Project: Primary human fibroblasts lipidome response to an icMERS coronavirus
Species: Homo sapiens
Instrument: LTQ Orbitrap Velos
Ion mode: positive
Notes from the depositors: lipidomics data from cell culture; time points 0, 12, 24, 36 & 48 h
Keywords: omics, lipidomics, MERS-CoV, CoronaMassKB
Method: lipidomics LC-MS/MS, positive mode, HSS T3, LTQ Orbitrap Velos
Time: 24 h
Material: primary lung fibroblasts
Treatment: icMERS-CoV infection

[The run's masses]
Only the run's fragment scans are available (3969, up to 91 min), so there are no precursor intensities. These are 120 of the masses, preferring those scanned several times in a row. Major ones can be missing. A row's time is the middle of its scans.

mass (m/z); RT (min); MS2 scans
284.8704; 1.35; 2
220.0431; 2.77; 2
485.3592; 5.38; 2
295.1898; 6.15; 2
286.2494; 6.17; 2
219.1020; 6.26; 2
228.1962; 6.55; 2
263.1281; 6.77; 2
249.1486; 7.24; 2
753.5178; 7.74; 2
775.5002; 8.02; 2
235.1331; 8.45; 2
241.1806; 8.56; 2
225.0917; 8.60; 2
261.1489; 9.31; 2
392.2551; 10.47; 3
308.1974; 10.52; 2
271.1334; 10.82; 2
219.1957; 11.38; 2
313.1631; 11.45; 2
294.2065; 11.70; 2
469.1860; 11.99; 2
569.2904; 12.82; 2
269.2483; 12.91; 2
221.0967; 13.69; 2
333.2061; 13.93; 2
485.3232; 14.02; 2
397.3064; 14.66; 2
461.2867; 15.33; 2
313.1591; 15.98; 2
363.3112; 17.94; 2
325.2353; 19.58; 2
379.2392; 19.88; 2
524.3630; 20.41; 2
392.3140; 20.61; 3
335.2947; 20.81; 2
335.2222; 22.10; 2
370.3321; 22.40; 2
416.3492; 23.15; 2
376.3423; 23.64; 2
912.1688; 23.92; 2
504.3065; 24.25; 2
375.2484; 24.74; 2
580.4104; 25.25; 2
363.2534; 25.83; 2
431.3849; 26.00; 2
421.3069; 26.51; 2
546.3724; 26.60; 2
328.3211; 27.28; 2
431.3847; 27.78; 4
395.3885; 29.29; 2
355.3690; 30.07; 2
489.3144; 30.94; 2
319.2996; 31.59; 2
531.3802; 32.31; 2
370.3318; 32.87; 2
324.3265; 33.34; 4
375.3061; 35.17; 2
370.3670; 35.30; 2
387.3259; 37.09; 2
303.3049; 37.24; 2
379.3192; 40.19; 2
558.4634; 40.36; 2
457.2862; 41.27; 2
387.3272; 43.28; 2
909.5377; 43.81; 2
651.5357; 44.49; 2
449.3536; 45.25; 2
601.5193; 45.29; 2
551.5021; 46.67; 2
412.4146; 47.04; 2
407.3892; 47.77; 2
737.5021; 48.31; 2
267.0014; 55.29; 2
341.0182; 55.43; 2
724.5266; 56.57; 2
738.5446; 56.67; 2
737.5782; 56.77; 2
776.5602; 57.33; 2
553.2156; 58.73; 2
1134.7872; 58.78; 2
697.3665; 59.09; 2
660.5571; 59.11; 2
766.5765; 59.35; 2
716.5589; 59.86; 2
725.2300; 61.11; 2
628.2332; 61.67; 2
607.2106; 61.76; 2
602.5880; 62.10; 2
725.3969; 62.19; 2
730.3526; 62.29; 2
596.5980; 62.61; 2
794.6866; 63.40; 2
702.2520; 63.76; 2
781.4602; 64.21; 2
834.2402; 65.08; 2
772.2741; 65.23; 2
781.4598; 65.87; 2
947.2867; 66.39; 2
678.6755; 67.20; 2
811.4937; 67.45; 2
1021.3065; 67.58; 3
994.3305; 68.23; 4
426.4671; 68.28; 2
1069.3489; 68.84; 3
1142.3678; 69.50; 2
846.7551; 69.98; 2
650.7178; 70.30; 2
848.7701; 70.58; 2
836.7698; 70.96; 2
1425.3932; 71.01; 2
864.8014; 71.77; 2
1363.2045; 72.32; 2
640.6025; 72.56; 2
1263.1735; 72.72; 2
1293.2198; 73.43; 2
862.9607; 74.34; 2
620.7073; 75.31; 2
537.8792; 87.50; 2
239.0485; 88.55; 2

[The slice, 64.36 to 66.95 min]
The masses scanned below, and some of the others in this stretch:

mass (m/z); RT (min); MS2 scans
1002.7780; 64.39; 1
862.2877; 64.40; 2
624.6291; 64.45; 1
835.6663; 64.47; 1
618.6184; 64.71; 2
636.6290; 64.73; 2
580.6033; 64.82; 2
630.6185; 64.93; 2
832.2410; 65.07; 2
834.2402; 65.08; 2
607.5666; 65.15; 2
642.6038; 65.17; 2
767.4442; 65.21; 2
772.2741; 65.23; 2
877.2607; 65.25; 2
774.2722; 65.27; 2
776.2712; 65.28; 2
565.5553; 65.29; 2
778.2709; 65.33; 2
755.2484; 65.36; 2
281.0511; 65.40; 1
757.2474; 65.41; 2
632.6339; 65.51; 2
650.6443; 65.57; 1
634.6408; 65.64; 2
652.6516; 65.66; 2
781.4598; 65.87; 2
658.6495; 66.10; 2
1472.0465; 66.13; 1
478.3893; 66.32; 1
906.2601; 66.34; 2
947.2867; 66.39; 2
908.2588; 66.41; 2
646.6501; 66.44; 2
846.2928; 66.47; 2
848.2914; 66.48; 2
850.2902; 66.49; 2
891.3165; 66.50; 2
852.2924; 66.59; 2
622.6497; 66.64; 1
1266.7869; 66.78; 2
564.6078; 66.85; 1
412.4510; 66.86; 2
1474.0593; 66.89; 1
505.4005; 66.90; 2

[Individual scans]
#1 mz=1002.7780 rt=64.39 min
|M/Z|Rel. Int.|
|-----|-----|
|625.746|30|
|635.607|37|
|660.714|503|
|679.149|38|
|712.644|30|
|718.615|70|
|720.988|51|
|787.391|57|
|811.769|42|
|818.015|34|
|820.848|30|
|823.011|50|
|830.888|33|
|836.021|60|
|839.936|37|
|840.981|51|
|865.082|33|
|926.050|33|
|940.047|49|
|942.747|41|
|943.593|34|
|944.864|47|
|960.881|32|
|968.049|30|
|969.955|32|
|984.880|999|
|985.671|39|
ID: Ion formula probably C56H108NO13+. A better scan would help confirm this. Much of the strong signal is not assigned to this ion.

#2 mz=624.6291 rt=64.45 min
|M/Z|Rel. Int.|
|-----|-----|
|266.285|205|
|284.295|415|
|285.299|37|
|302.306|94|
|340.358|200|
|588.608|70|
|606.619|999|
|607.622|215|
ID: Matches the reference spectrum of Cer 40:0;O2: C40H81NO3, ion [M+H]+. Class: ceramide.
Peaks:
266.285 C18H36N+
284.295 C18H38NO+
302.306 C18H40NO2+
340.358 C22H46NO+
588.608 C40H78NO+
606.619 C40H80NO2+

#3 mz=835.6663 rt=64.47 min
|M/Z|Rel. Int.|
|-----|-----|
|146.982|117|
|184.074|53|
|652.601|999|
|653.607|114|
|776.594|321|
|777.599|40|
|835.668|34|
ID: Likely formula C47H93N2O6P ([M+Na]+, ion C47H93N2NaO6P+). Likely class: Sphingolipids.
Peaks:
146.982 C2H5NaO4P+
776.594 C44H84NNaO6P+
835.668 C47H93N2NaO6P+ precursor

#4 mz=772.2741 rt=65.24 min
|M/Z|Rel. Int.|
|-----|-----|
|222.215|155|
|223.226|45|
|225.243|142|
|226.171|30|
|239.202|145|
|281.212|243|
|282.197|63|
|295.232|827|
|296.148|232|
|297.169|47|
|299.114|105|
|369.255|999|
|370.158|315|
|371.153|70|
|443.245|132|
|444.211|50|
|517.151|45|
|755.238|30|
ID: Reads as siloxane background ion. A better scan would help confirm this.

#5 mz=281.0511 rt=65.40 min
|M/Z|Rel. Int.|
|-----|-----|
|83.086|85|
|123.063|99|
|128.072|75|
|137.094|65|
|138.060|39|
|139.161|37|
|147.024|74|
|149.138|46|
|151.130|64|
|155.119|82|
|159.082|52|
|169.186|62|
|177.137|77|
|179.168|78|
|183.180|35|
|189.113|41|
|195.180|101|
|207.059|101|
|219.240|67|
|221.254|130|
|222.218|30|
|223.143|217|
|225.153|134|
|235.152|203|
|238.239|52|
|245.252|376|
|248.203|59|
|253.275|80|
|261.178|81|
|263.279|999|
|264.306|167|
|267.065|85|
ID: Unassigned.

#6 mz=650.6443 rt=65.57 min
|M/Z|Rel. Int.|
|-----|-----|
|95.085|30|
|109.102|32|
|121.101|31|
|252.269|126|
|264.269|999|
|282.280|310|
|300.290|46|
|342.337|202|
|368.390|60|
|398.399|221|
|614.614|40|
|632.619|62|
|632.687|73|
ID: Fragments are those of a ceramide. Mass fits Cer 18:1;O2/24:0, C42H83NO3, as [M+H]+.
Peaks:
252.269 C17H34N+
264.269 C18H34N+
282.280 C18H36NO+
300.290 C18H38NO2+
342.337 C21H44NO2+
368.390 C24H50NO+
398.399 C25H52NO2+

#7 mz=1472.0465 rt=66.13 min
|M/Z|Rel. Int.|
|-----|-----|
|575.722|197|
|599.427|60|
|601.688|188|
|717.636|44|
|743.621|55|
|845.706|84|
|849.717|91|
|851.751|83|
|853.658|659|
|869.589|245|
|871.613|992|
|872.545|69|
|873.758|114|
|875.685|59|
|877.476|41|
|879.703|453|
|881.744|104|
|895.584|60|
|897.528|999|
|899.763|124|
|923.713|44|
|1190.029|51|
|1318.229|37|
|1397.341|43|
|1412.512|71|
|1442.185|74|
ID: Ion formula probably C81H150NO17P2+. What was isolated is the M+1 isotope of that ion.

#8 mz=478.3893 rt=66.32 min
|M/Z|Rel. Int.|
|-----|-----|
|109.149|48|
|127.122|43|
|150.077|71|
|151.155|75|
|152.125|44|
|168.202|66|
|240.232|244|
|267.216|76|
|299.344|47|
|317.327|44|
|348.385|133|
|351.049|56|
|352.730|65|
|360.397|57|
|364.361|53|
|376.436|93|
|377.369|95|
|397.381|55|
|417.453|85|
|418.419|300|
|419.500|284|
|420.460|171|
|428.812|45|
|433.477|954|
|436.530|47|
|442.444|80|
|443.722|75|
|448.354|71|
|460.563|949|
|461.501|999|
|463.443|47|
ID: Ion formula probably C29H52NO4+. A better scan would help confirm this.

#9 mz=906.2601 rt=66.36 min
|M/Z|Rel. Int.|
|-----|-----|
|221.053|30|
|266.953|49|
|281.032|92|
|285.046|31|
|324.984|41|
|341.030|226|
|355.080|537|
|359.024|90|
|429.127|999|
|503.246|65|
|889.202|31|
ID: Reads as siloxane background ion. A better scan would help confirm this.

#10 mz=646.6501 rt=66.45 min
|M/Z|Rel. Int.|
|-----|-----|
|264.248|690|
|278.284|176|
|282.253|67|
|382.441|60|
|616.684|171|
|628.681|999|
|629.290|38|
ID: Ion formula C43H84NO2+; adduct and structure open. A better scan would help confirm this. Much of the strong signal is not assigned to this ion.

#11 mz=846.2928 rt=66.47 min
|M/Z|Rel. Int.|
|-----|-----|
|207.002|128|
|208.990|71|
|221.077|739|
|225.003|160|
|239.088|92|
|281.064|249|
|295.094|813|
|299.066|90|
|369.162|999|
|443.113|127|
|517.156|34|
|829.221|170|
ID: Reads as siloxane background ion. A better scan would help confirm this.

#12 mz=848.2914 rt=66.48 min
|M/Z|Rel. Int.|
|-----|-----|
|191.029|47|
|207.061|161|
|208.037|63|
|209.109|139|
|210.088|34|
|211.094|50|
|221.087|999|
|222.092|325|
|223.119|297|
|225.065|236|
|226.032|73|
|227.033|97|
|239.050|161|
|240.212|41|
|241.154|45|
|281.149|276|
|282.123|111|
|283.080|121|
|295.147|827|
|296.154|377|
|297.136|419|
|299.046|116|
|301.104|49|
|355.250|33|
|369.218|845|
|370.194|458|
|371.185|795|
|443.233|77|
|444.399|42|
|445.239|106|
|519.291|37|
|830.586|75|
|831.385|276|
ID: Reads as siloxane background ion. A better scan would help confirm this.

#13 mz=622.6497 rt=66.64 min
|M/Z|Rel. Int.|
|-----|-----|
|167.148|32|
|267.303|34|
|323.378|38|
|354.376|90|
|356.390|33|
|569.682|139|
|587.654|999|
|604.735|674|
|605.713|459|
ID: Ion formula C41H84NO2+; adduct and structure open. A better scan would help confirm this. Much of the strong signal is not assigned to this ion.

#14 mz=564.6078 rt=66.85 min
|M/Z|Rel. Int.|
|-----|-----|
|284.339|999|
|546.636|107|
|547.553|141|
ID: Ion formula C38H78NO+; adduct and structure open. A better scan would help confirm this.

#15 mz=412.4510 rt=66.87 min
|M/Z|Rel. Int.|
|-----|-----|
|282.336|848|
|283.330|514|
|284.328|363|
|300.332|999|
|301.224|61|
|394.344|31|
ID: Ion formula C27H58NO+; adduct and structure open. A better scan would help confirm this. Much of the strong signal is not assigned to this ion.

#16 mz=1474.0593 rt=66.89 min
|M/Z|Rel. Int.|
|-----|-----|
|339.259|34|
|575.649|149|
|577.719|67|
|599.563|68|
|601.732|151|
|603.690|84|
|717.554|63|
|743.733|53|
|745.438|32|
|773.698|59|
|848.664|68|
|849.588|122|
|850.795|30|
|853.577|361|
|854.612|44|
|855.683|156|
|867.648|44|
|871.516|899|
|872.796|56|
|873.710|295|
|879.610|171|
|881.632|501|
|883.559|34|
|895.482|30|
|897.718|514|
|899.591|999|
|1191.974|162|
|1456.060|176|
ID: Ion formula probably C81H152NO17P2+. What was isolated is the M+1 isotope of that ion.

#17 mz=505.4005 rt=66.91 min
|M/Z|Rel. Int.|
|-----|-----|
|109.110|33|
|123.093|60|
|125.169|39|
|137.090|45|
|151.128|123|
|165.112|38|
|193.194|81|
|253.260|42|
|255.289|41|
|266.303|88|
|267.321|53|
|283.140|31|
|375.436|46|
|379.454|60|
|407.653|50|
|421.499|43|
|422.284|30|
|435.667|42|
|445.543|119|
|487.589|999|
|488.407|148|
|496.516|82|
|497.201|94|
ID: Ion formula probably C30H53N2O4+. A better scan would help confirm this. Much of the strong signal is not assigned to this ion.

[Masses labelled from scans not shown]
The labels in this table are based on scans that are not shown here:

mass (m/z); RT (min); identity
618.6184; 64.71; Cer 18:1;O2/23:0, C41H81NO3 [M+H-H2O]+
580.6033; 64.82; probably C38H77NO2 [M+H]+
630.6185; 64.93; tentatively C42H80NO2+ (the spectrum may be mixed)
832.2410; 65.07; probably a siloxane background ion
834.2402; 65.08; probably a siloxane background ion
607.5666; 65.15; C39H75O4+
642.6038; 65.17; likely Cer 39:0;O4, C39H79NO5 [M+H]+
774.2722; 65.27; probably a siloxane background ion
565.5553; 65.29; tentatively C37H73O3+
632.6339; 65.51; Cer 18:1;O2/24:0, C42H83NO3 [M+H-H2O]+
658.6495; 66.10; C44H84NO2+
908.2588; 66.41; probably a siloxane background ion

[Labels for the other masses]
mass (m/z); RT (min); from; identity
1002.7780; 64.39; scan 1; tentatively C56H108NO13+ (the spectrum may be mixed)
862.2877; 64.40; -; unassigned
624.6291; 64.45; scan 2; putatively Cer 40:0;O2, C40H81NO3 [M+H]+
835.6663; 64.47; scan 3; probably C47H93N2O6P [M+Na]+
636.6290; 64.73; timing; probably [M+H]+ of the molecule that gives 618.6184 (Cer 18:1;O2/23:0)
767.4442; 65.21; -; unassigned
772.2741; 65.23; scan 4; probably a siloxane background ion
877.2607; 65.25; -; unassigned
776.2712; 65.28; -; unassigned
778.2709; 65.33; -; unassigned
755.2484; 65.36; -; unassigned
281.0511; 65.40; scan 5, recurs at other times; unassigned (perhaps background, or a peak's tail)
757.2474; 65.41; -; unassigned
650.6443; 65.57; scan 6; Cer 18:1;O2/24:0, C42H83NO3 [M+H]+
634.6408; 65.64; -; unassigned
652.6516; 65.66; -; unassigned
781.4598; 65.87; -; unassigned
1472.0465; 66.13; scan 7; perhaps an isotope peak of C81H150NO17P2+
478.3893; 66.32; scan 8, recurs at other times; tentatively C29H52NO4+ (perhaps background, or a peak's tail)
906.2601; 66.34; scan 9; probably a siloxane background ion
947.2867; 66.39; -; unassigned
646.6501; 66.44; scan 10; probably C43H84NO2+ (the spectrum may be mixed)
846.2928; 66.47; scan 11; probably a siloxane background ion
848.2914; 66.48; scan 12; probably a siloxane background ion
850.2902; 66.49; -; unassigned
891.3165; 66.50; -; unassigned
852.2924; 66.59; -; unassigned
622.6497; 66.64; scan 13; probably C41H84NO2+ (the spectrum may be mixed)
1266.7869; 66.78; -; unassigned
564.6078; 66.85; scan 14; probably C38H78NO+
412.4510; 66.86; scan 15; probably C27H58NO+ (the spectrum may be mixed)
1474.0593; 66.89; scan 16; perhaps an isotope peak of C81H152NO17P2+
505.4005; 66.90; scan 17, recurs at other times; tentatively C30H53N2O4+ (the spectrum may be mixed) (perhaps background, or a peak's tail)

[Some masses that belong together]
- At 64.71 min, 2 masses probably come from one molecule, Cer 18:1;O2/23:0 (C41H81NO3): 618.6184 [M+H-H2O]+ and 636.6290 [M+H]+.